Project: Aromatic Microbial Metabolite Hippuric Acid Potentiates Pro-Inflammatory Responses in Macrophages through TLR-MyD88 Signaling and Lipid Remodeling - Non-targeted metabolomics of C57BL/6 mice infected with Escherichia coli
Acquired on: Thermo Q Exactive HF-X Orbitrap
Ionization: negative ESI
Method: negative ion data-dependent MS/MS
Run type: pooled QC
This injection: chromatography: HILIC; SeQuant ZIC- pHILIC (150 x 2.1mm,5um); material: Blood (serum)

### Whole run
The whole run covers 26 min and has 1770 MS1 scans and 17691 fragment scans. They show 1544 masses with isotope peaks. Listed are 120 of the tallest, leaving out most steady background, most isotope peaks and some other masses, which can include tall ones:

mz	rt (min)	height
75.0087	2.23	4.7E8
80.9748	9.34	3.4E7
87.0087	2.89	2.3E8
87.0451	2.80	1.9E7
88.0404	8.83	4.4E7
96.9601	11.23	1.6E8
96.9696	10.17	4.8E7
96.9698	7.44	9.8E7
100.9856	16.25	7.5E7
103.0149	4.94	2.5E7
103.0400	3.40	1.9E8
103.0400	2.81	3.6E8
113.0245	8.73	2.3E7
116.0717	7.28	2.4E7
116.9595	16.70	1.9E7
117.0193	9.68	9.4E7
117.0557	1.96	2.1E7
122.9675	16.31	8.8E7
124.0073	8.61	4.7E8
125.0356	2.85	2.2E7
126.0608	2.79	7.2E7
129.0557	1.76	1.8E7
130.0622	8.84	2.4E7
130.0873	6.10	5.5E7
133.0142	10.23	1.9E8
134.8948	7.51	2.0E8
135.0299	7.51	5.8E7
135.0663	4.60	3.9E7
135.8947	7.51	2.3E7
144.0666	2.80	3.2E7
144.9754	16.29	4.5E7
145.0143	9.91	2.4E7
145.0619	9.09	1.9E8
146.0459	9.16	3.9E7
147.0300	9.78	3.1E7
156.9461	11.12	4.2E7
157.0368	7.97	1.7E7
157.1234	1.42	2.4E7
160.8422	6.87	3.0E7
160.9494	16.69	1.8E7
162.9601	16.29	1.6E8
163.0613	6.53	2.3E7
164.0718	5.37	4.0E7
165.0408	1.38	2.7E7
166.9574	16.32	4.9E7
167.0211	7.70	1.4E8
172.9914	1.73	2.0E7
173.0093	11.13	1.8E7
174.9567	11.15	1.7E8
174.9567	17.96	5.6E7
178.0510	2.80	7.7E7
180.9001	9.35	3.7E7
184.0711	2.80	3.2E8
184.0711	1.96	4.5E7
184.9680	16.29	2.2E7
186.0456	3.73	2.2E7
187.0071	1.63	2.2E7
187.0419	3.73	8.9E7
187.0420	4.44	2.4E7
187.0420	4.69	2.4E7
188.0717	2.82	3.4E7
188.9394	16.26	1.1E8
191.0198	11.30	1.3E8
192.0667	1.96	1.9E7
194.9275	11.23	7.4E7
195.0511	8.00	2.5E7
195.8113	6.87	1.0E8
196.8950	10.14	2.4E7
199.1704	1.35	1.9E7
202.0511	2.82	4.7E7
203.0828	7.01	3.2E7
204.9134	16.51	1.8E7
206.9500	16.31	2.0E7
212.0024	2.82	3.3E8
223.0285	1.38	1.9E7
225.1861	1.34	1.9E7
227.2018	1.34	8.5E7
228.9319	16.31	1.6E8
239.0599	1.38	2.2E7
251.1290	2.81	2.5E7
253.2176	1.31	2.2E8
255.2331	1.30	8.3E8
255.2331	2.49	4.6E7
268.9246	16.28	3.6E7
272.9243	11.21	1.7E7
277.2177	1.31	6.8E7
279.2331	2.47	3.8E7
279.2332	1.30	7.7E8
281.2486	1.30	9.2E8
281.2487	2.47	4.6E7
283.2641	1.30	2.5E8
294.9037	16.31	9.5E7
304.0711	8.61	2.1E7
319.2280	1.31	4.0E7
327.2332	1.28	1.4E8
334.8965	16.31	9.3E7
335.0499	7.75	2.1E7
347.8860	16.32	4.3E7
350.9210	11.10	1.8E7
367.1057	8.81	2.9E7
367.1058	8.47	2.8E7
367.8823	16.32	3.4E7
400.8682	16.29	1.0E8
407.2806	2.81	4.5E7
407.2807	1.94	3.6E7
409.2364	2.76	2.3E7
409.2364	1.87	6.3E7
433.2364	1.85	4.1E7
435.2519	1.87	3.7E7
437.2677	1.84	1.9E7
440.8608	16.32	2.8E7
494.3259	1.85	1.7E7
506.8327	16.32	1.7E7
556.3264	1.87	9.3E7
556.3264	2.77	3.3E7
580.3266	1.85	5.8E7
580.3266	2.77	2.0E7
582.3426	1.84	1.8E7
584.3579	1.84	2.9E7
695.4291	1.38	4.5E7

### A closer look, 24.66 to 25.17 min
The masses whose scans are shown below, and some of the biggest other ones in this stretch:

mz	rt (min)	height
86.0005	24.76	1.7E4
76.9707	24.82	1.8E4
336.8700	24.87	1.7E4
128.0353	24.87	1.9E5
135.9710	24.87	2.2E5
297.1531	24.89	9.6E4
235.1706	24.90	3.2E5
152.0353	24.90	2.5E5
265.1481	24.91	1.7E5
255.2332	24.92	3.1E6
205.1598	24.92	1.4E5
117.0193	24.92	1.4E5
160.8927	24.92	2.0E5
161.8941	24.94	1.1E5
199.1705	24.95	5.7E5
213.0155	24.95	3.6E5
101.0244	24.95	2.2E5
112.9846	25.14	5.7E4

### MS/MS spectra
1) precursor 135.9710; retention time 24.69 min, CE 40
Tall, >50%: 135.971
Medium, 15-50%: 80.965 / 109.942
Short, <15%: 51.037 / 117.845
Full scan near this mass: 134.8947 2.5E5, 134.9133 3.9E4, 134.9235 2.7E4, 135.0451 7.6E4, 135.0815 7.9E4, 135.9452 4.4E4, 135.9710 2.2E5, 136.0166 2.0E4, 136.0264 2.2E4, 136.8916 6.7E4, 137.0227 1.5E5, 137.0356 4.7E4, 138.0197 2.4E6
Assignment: Best ion formula, uncertain: C2H2NO4S-.

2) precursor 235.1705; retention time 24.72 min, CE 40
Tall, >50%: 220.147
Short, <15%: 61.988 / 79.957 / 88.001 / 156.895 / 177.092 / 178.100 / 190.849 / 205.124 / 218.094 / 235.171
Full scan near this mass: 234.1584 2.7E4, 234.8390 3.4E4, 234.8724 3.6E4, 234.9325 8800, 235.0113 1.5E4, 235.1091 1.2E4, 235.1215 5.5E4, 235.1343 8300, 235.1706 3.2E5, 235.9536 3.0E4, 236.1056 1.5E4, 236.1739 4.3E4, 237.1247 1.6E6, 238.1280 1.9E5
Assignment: Ion C15H23O2-, likely [M-H]- of C15H24O2; structure open. Class: Phenols.
Ranked candidates for C15H24O2 [M-H]-:
  31% 2,6-di-tert-butyl-4-methoxyphenol, COc1cc(C(C)(C)C)c(O)c(C(C)(C)C)c1
  16% 2,5-Di-tert-butyl-4-methoxyphenol, COc1cc(C(C)(C)C)c(O)cc1C(C)(C)C
  53% something else
Peaks:
  235.171 precursor
  220.147 C14H20O2-•
  205.124 C13H17O2-
  177.092 C11H13O2-

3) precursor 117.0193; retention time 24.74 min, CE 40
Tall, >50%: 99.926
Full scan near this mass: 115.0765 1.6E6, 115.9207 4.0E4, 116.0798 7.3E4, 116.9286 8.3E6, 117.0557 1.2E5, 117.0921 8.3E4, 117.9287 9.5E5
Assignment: Best ion formula, uncertain: C4H5O4-. The spectrum may be mixed.

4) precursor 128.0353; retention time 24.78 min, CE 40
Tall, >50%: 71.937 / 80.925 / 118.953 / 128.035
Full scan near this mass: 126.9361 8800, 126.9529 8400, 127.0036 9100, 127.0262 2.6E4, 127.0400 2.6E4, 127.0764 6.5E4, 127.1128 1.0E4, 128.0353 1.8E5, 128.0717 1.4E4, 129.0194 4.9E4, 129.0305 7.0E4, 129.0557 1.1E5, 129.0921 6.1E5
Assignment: Best ion formula, uncertain: C5H6NO3-. Much of the strong signal is not assigned to this ion.

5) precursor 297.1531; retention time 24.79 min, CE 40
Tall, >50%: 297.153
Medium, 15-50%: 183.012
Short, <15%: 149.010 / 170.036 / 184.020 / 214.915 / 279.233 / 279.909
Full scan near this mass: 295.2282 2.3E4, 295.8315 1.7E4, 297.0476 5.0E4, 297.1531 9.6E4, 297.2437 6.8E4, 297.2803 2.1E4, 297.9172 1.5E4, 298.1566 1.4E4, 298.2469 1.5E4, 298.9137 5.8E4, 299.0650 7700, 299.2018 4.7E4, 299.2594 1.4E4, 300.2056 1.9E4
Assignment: Composition C16H25O3S-; not identified further.
Peaks:
  297.153 precursor
  184.020 C8H8O3S-•
  183.012 C8H7O3S-

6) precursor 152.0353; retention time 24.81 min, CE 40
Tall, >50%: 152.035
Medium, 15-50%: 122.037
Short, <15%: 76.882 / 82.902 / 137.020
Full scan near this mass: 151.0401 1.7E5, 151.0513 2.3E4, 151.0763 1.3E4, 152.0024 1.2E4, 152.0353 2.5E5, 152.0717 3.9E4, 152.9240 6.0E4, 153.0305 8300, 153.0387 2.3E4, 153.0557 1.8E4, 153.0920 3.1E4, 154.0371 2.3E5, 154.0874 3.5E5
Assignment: Ion C7H6NO3-, likely [M-H]- of C7H7NO3; structure open.

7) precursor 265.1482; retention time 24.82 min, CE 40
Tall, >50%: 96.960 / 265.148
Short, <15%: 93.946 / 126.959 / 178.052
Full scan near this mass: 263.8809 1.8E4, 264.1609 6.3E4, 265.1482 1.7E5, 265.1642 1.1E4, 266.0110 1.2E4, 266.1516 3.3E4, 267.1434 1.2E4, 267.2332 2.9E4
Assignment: Ion C12H25O4S-, likely [M-H]- of C12H26O4S; structure open.
Peaks:
  265.148 precursor
  96.960 HO4S-

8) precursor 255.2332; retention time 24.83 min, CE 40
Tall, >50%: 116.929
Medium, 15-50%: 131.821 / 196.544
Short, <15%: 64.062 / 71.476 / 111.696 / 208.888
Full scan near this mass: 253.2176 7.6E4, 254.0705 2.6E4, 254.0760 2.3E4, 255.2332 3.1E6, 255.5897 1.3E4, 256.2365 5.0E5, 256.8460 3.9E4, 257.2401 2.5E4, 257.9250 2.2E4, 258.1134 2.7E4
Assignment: Best ion formula, uncertain: C16H31O2-. Much of the strong signal is not assigned to this ion.

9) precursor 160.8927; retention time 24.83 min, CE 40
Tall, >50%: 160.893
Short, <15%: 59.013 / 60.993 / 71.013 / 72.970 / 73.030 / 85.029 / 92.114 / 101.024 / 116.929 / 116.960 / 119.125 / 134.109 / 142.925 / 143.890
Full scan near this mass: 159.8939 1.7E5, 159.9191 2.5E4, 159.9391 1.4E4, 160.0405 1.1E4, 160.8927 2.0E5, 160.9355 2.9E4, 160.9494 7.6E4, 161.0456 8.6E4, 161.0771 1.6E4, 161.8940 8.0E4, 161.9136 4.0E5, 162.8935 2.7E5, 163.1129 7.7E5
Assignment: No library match. No formula scored well. The spectrum may be mixed.

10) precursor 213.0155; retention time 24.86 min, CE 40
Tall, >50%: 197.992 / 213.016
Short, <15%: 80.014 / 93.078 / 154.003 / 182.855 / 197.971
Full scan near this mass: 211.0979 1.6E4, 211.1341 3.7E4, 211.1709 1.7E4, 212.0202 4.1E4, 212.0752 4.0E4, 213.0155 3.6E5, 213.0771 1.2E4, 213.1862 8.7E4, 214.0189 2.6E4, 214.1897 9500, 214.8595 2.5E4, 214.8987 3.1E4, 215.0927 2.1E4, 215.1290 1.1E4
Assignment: Ion C7H5N2O6-, likely [M-H]- of C7H6N2O6; structure open.

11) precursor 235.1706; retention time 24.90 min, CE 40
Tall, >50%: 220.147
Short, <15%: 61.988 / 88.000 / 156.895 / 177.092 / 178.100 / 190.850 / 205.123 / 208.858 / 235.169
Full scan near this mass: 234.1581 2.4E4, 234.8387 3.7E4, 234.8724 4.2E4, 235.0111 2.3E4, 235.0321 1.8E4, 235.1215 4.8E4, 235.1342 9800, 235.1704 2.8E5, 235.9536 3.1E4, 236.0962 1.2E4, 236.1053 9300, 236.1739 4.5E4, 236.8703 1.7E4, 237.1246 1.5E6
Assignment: Ion C15H23O2-, likely [M-H]- of C15H24O2; structure open.
Ranked candidates for C15H24O2 [M-H]-:
  31% 2,6-di-tert-butyl-4-methoxyphenol, COc1cc(C(C)(C)C)c(O)c(C(C)(C)C)c1
  16% 2,5-Di-tert-butyl-4-methoxyphenol, COc1cc(C(C)(C)C)c(O)cc1C(C)(C)C
  53% something else
Peaks:
  235.169 precursor
  220.147 C14H20O2-•
  205.123 C13H17O2-
  177.092 C11H13O2-

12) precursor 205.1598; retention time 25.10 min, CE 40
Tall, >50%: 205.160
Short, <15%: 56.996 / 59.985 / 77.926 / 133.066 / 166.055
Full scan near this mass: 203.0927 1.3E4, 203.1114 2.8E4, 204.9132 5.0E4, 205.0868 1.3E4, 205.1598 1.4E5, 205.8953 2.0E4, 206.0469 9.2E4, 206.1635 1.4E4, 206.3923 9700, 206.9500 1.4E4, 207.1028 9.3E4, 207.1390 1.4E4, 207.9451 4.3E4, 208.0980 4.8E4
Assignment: Ion C14H21O-, likely [M-H]- of C14H22O; structure open.

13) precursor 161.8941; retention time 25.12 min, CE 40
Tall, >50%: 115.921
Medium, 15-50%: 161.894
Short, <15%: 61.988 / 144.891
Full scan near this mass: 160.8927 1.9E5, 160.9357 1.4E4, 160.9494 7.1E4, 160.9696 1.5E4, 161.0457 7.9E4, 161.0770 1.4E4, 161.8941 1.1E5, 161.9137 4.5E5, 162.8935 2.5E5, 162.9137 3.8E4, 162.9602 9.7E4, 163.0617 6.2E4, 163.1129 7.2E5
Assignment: Likely inorganic or metal-containing ion. The spectrum may be mixed.

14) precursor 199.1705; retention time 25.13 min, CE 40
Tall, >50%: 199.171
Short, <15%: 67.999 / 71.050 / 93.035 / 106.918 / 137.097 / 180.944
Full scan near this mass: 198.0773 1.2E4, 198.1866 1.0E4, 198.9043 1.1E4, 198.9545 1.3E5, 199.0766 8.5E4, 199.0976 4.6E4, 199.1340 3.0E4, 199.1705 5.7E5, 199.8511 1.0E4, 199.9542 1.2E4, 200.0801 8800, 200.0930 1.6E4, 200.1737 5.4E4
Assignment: Ion C12H23O2-, likely [M-H]- of C12H24O2; structure open.

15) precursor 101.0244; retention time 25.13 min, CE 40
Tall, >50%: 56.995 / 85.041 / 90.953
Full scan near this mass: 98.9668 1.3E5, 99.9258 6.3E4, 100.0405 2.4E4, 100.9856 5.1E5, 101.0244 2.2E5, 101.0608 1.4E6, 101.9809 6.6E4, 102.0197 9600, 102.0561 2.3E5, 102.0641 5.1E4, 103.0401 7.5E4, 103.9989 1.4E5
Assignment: Best ion formula, uncertain: C4H5O3-. The spectrum may be mixed.

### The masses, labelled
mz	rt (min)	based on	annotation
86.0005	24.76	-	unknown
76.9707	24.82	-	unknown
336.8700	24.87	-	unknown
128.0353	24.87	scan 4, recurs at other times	tentatively C5H6NO3- (the spectrum may be mixed) (perhaps background, or a peak's tail)
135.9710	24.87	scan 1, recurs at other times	tentatively C2H2NO4S- (perhaps background, or a peak's tail)
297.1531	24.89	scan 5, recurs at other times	C16H25O3S- (perhaps background, or a peak's tail)
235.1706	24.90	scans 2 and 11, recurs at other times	probably C15H24O2 [M-H]- (perhaps background, or a peak's tail)
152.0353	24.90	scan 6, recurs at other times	probably C7H7NO3 [M-H]- (perhaps background, or a peak's tail)
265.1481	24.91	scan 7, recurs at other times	probably C12H26O4S [M-H]- (perhaps background, or a peak's tail)
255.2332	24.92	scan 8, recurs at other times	tentatively C16H31O2- (the spectrum may be mixed) (perhaps background, or a peak's tail)
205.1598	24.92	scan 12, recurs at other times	probably C14H22O [M-H]- (perhaps background, or a peak's tail)
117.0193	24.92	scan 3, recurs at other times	tentatively C4H5O4- (the spectrum may be mixed) (perhaps background, or a peak's tail)
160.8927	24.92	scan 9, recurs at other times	unknown (perhaps background, or a peak's tail)
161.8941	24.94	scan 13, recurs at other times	probably an inorganic or metal-containing ion (perhaps background, or a peak's tail)
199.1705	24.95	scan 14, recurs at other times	probably C12H24O2 [M-H]- (perhaps background, or a peak's tail)
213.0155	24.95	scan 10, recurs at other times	probably C7H6N2O6 [M-H]- (perhaps background, or a peak's tail)
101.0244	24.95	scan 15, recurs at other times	tentatively C4H5O3- (the spectrum may be mixed) (perhaps background, or a peak's tail)
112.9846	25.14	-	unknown